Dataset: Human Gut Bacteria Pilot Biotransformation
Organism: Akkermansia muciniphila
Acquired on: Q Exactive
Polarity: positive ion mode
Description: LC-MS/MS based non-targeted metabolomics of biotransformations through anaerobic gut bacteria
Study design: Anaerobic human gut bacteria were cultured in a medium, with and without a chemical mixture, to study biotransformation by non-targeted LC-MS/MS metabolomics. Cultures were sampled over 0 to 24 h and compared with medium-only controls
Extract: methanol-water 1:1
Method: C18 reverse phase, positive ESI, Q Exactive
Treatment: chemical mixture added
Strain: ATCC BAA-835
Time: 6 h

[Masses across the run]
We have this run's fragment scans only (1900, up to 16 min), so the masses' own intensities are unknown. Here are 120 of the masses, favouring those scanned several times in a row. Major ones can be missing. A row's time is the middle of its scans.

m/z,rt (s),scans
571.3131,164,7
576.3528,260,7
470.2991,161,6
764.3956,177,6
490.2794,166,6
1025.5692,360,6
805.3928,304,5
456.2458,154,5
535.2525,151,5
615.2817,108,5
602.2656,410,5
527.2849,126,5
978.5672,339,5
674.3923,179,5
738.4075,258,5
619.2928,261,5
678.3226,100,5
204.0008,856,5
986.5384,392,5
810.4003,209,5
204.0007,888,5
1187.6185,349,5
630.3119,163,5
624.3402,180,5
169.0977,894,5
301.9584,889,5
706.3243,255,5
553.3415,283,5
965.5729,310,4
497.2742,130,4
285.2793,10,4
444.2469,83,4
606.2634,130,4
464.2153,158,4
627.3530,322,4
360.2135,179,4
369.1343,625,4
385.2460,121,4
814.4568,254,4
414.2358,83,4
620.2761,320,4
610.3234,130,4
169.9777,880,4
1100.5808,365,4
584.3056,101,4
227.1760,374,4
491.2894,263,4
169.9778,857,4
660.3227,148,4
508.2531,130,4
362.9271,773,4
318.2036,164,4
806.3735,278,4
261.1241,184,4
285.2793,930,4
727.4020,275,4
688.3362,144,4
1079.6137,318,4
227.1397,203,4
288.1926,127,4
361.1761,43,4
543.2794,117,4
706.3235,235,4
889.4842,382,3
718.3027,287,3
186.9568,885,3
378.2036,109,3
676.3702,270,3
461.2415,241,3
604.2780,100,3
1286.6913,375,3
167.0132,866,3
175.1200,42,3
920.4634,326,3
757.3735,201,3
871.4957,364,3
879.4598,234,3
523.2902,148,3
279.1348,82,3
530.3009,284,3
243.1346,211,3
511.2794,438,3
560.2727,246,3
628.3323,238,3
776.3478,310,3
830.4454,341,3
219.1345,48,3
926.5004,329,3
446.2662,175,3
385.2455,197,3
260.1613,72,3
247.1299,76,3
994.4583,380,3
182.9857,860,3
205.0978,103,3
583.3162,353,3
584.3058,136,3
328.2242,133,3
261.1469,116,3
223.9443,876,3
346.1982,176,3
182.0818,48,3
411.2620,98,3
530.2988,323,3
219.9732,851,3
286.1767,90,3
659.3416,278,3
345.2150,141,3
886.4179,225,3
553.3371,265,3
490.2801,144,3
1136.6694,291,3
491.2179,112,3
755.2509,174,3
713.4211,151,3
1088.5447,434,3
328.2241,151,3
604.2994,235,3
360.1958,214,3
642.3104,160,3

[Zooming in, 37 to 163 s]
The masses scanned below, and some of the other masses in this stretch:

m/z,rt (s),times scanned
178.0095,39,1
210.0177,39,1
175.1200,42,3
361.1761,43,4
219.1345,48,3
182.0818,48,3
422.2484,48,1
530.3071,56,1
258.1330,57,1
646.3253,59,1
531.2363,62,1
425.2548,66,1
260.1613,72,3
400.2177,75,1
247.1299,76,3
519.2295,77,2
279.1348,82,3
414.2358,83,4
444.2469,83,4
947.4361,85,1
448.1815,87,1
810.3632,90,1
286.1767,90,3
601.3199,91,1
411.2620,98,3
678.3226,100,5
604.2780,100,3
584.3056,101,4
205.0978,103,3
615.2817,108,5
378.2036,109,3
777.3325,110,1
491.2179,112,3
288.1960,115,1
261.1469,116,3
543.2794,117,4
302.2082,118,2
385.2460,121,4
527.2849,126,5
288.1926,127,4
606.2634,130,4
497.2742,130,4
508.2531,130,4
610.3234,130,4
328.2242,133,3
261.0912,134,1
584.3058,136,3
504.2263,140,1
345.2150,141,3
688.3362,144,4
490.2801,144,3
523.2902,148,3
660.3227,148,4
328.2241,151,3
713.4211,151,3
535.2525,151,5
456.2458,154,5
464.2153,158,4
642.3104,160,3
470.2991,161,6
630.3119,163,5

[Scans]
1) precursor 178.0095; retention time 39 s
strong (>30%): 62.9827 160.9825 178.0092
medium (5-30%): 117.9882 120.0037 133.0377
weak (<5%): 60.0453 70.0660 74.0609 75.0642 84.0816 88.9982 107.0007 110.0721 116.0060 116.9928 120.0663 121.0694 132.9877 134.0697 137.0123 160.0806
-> Reads as inorganic or metal-containing ion. This scan alone may not settle the call. Confidence 0.78.

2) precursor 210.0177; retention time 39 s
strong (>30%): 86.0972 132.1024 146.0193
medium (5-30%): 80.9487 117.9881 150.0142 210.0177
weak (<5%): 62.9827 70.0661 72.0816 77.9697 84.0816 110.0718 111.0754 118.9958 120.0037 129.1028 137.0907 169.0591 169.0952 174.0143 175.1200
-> No formula scored well. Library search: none.

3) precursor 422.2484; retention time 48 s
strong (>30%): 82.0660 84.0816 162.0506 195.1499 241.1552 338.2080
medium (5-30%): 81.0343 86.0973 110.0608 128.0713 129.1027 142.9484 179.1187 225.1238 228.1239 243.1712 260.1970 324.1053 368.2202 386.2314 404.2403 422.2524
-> Small ions: 129.1027 C6H13N2O+, 128.0713 C6H10NO2+, 110.0608 C6H8NO+, 84.0816 C5H10N+, 82.0660 C5H8N+, 81.0343 C5H5O+. No formula scored well. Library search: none.

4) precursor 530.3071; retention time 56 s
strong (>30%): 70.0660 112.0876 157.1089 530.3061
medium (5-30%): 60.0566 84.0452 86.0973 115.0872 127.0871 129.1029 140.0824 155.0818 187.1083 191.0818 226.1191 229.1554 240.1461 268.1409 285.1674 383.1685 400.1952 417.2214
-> Small ions: 157.1089 C6H13N4O+, 155.0818 C7H11N2O2+, 140.0824 C6H10N3O+, 129.1029 C6H13N2O+, 127.0871 C6H11N2O+, 115.0872 C5H11N2O+, 112.0876 C5H10N3+, 86.0973 C5H12N+, 84.0452 C4H6NO+. No formula scored well. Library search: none.

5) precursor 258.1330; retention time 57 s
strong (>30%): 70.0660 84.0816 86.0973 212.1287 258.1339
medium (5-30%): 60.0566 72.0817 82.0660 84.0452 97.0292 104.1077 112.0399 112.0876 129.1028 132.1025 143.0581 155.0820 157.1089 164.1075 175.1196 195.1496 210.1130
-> Losses from the precursor: CH2O2 to 212.1287. Small ions: 164.1075 C10H14NO+, 157.1089 C6H13N4O+, 132.1025 C6H14NO2+, 129.1028 C6H13N2O+, 112.0876 C5H10N3+, 112.0399 C5H6NO2+, 104.1077 C5H14NO+, 97.0292 C5H5O2+, 86.0973 C5H12N+, 84.0816 C5H10N+, 84.0452 C4H6NO+, 82.0660 C5H8N+. No formula scored well. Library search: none.

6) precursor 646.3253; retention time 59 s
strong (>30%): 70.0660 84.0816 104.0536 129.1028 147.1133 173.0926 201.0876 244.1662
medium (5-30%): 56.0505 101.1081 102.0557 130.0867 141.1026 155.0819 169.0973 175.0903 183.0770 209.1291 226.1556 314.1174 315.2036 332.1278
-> [M+H]+ of C27H47N7O9S; probably CSCCC(NC(=O)C(C)NC(=O)C(N)CCC(=O)O)C(=O)NC(C)C(=O)N1CCCC1C(=O)NC(CCCCN)C(=O)O or a near isomer. Confidence 0.73. Class: Polypeptides.
Annotated peaks:
- 315.2036 C14H27N4O4+
- 244.1662 C11H22N3O3+
- 226.1556 C11H20N3O2+
- 209.1291 C11H17N2O2+
- 201.0876 C8H13N2O4+
- 183.0770 C8H11N2O3+
- 175.0903 C7H15N2OS+
- 173.0926 C7H13N2O3+
- 169.0973 C8H13N2O2+
- 155.0819 C7H11N2O2+
- 147.1133 C6H15N2O2+
- 141.1026 C7H13N2O+
- 130.0867 C6H12NO2+
- 129.1028 C6H13N2O+
- 104.0536 C4H10NS+
- 102.0557 C4H8NO2+
- 101.1081 C5H13N2+
- 84.0816 C5H10N+
- 70.0660 C4H8N+
- 56.0505 C3H6N+

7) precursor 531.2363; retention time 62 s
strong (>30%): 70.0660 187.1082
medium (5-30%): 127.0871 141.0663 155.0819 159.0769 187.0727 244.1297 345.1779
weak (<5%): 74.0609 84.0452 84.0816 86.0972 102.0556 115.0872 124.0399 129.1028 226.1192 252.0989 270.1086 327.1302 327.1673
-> Small ions: 159.0769 C6H11N2O3+, 155.0819 C7H11N2O2+, 141.0663 C6H9N2O2+, 127.0871 C6H11N2O+. No formula scored well. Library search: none.

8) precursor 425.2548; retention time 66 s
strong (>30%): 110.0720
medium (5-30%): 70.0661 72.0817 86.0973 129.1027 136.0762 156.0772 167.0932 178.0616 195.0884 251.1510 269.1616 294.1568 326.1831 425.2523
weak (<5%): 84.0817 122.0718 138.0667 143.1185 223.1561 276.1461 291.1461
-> Small ions: 167.0932 C7H11N4O+, 156.0772 C6H10N3O2+, 136.0762 C8H10NO+, 129.1027 C6H13N2O+, 110.0720 C5H8N3+. No formula scored well. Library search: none.

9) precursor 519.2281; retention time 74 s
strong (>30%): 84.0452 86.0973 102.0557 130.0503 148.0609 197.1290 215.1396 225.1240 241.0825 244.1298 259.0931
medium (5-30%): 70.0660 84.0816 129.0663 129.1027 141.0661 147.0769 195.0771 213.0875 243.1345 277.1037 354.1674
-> Small ions: 148.0609 C5H10NO4+, 147.0769 C5H11N2O3+, 141.0661 C6H9N2O2+, 130.0503 C5H8NO3+, 129.1027 C6H13N2O+, 129.0663 C5H9N2O2+, 102.0557 C4H8NO2+, 86.0973 C5H12N+, 84.0816 C5H10N+, 84.0452 C4H6NO+. No formula scored well. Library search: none.

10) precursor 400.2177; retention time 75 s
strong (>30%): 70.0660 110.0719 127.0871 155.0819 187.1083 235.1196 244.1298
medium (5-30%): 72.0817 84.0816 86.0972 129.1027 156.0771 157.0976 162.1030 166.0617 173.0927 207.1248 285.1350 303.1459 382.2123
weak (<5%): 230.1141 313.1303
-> Small ions: 173.0927 C7H13N2O3+, 162.1030 C9H12N3+, 157.0976 C7H13N2O2+, 156.0771 C6H10N3O2+, 155.0819 C7H11N2O2+, 129.1027 C6H13N2O+, 127.0871 C6H11N2O+, 110.0719 C5H8N3+, 86.0972 C5H12N+, 84.0816 C5H10N+. No formula scored well. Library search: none.

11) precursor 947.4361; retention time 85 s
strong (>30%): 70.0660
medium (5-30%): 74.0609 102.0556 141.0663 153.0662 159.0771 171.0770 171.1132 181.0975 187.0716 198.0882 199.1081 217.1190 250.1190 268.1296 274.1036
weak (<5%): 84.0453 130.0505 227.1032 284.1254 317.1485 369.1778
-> Best ion formula, uncertain: C38H63N10O18+. Confidence 0.78.
Annotated peaks:
- 317.1485 C13H17N8O2+
- 274.1036 C10H16N3O6+
- 268.1296 C12H18N3O4+
- 250.1190 C12H16N3O3+
- 227.1032 C10H15N2O4+
- 217.1190 C9H17N2O4+
- 199.1081 C9H15N2O3+
- 198.0882 C8H12N3O3+
- 187.0716 C7H11N2O4+
- 181.0975 C9H13N2O2+
- 171.1132 C8H15N2O2+
- 171.0770 C7H11N2O3+
- 159.0771 C6H11N2O3+
- 153.0662 C7H9N2O2+
- 141.0663 C6H9N2O2+
- 130.0505 C5H8NO3+
- 102.0556 C4H8NO2+
- 84.0453 C4H6NO+
- 74.0609 C3H8NO+
- 70.0660 C4H8N+

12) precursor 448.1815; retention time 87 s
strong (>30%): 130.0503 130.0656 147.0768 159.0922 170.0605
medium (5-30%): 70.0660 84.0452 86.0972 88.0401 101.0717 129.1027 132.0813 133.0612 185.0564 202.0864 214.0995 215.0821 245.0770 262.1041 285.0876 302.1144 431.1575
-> Small ions: 159.0922 C10H11N2+, 147.0768 C5H11N2O3+, 132.0813 C9H10N+, 130.0656 C9H8N+, 130.0503 C5H8NO3+, 129.1027 C6H13N2O+, 101.0717 C4H9N2O+, 88.0401 C3H6NO2+, 86.0972 C5H12N+, 84.0452 C4H6NO+. No formula scored well. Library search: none.

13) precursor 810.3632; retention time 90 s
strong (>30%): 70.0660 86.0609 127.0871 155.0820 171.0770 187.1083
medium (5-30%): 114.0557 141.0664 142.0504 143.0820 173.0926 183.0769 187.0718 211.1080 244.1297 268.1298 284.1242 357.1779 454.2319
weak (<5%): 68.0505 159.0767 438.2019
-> C34H52N9O14+; most likely C34H51N9O14 as [M+H]+. No structure assigned. Confidence 0.88. Class: Polypeptides.
Annotated peaks:
- 438.2019 C20H24N9O3+
- 268.1298 C12H18N3O4+
- 244.1297 C10H18N3O4+
- 211.1080 C10H15N2O3+
- 187.1083 C8H15N2O3+
- 187.0718 C7H11N2O4+
- 183.0769 C8H11N2O3+
- 173.0926 C7H13N2O3+
- 171.0770 C7H11N2O3+
- 159.0767 C6H11N2O3+
- 155.0820 C7H11N2O2+
- 143.0820 C6H11N2O2+
- 142.0504 C6H8NO3+
- 141.0664 C6H9N2O2+
- 127.0871 C6H11N2O+
- 114.0557 C5H8NO2+
- 86.0609 C4H8NO+
- 70.0660 C4H8N+
- 68.0505 C4H6N+

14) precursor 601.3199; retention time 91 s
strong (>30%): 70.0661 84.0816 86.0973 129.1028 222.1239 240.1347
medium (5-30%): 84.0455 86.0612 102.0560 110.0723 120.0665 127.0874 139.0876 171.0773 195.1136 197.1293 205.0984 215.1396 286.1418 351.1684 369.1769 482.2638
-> C26H45N6O10+; most likely C26H44N6O10 as [M+H]+. No structure assigned. Confidence 0.88. Class: Polypeptides.
Annotated peaks:
- 482.2638 C22H36N5O7+ loss of C4H9NO3
- 369.1769 C15H29O10+
- 351.1684 C16H23N4O5+
- 240.1347 C11H18N3O3+
- 222.1239 C11H16N3O2+
- 215.1396 C10H19N2O3+
- 205.0984 C11H13N2O2+
- 197.1293 C10H17N2O2+
- 195.1136 C10H15N2O2+
- 171.0773 C7H11N2O3+
- 139.0876 C7H11N2O+
- 129.1028 C6H13N2O+
- 127.0874 C6H11N2O+
- 120.0665 C4H10NO3+
- 110.0723 C5H8N3+
- 102.0560 C4H8NO2+
- 86.0973 C5H12N+
- 86.0612 C4H8NO+
- 84.0816 C5H10N+
- 84.0455 C4H6NO+
- 70.0661 C4H8N+
Ranked candidates for C26H44N6O10 [M+H]+:
- CCC(C)C(NC(=O)C(CCC(=O)O)NC(=O)C(CCCCN)NC(=O)C1CCC(=O)N1)C(=O)NC(C(=O)O)C(C)O (in silico), p=0.12
- none of these, p=0.88

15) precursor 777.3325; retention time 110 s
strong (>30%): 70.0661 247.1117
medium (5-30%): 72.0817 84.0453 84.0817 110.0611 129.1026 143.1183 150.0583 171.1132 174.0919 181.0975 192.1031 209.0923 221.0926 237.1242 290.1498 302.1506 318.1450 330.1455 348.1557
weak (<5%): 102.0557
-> Small ions: 171.1132 C8H15N2O2+, 143.1183 C7H15N2O+, 129.1026 C6H13N2O+. No formula scored well. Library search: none.

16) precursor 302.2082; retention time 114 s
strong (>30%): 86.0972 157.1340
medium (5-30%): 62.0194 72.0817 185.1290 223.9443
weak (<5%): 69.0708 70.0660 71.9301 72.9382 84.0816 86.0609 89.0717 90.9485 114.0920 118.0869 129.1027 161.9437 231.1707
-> Tentatively Ala-Ile-Val, CCC(C)C(NC(=O)C(C)N)C(=O)NC(C(=O)O)C(C)C or a related isomer (C14H27N3O4, [M+H]+). Confidence 0.58.
Annotated peaks:
- 185.1290 C9H17N2O2+ loss of C5H11NO2
- 157.1340 C8H17N2O+ loss of C6H11NO3
- 118.0869 C5H12NO2+ loss of C9H16N2O2
- 86.0972 C5H12N+
- 72.0817 C4H10N+

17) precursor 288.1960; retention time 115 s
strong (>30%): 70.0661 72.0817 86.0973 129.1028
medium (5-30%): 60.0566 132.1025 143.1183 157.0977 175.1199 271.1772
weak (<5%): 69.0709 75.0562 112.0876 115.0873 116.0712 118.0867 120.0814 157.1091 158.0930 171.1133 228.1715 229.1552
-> Small ions: 132.1025 C6H14NO2+, 86.0973 C5H12N+. No formula scored well. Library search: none.

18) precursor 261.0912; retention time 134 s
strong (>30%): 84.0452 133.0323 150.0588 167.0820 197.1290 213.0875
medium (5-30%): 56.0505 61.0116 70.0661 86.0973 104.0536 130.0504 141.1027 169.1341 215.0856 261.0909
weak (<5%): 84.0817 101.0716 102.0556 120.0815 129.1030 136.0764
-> [M+H]+ of C10H16N2O4S; probably PyroGlu-Met, CSCCC(NC(=O)C1CCC(=O)N1)C(=O)O or a near isomer. Confidence 0.76. Class: Carboxylic acids and derivatives.
Annotated peaks:
- 261.0909 C10H17N2O4S+ precursor
- 215.0856 C9H15N2O2S+ loss of CH2O2
- 213.0875 C9H13N2O4+ loss of CH4S
- 197.1290 C10H17N2O2+ loss of O2S
- 169.1341 C9H17N2O+ loss of CO3S
- 167.0820 C8H11N2O2+ loss of C2H6O2S
- 150.0588 C5H12NO2S+ loss of C5H5NO2
- 141.1027 C7H13N2O+ loss of C3H4O3S
- 133.0323 C5H9O2S+ loss of C5H8N2O2
- 130.0504 C5H8NO3+ loss of C5H9NOS
- 129.1030 C6H13N2O+ loss of C4H4O3S
- 120.0815 C8H10N+ loss of C2H7NO4S
- 104.0536 C4H10NS+ loss of C6H7NO4
- 101.0716 C4H9N2O+ loss of C6H8O3S
- 86.0973 C5H12N+ loss of C5H5NO4S
- 84.0452 C4H6NO+ loss of C6H11NO3S
- 70.0661 C4H8N+ loss of C6H9NO4S
- 61.0116 C2H5S+
- 56.0505 C3H6N+

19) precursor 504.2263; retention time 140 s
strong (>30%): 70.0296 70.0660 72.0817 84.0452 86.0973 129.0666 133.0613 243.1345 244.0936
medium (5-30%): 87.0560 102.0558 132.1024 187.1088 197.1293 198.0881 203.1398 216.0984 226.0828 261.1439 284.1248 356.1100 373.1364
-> Small ions: 132.1024 C6H14NO2+, 129.0666 C5H9N2O2+, 102.0558 C4H8NO2+, 87.0560 C3H7N2O+, 86.0973 C5H12N+, 84.0452 C4H6NO+. No formula scored well. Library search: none.

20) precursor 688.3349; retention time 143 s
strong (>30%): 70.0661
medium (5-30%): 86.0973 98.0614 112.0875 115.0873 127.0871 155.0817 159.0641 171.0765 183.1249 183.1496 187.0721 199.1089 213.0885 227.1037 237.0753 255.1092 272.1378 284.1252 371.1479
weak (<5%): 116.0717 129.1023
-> Small ions: 171.0765 C7H11N2O3+, 155.0817 C7H11N2O2+, 127.0871 C6H11N2O+, 115.0873 C5H11N2O+, 112.0875 C5H10N3+, 86.0973 C5H12N+. No formula scored well. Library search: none.

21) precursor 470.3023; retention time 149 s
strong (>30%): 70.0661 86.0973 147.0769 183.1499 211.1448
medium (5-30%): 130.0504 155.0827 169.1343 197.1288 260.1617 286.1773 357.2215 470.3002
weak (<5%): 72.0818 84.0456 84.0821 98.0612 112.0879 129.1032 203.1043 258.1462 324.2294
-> Small ions: 169.1343 C9H17N2O+, 147.0769 C5H11N2O3+, 130.0504 C5H8NO3+, 86.0973 C5H12N+. No formula scored well. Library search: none.

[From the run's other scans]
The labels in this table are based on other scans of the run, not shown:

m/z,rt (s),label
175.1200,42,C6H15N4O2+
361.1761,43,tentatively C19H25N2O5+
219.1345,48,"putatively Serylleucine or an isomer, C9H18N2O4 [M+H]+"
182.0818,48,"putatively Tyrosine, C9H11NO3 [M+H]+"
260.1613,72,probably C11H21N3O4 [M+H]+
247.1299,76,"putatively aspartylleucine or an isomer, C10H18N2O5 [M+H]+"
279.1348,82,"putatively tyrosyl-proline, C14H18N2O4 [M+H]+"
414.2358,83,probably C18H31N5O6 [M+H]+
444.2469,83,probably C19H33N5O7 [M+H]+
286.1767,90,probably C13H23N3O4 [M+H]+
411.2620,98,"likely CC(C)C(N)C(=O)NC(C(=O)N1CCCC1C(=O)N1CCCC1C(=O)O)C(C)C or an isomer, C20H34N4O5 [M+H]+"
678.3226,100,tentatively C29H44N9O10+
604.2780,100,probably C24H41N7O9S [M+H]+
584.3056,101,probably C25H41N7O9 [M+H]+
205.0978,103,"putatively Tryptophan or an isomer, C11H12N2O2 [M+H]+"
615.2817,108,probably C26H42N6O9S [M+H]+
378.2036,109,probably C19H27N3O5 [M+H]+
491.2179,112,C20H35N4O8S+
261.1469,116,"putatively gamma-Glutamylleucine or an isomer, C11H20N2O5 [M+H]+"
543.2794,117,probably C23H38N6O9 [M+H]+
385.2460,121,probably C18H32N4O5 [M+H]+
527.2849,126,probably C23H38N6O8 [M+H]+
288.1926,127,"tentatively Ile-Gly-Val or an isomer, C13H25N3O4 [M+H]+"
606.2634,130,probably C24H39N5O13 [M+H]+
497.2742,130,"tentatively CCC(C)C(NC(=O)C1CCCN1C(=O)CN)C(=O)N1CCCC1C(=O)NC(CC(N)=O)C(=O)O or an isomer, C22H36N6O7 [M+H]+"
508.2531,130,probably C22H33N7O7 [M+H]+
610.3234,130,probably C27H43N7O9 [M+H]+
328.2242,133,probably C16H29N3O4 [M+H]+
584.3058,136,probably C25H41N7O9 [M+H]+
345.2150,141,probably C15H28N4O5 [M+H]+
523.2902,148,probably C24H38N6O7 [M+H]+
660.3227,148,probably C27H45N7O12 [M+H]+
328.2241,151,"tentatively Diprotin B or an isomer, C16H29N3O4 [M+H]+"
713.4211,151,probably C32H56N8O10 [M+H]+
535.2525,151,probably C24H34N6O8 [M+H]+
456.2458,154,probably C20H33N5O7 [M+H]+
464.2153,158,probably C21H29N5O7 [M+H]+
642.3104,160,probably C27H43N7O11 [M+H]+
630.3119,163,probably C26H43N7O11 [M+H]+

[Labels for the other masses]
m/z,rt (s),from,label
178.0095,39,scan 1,probably an inorganic or metal-containing ion
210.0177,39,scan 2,no label
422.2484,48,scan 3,no label
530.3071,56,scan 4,no label
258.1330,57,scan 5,no label
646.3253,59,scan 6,"likely CSCCC(NC(=O)C(C)NC(=O)C(N)CCC(=O)O)C(=O)NC(C)C(=O)N1CCCC1C(=O)NC(CCCCN)C(=O)O or an isomer, C27H47N7O9S [M+H]+"
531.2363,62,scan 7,no label
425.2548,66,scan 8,no label
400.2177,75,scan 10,no label
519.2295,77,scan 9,no label
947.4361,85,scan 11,tentatively C38H63N10O18+
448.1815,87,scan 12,no label
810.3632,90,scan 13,probably C34H51N9O14 [M+H]+
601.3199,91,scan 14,probably C26H44N6O10 [M+H]+
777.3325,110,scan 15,no label
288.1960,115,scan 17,no label
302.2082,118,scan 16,"tentatively Ala-Ile-Val or an isomer, C14H27N3O4 [M+H]+"
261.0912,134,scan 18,"likely PyroGlu-Met or an isomer, C10H16N2O4S [M+H]+"
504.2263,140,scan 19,no label
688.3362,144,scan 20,no label
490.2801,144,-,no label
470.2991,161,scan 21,no label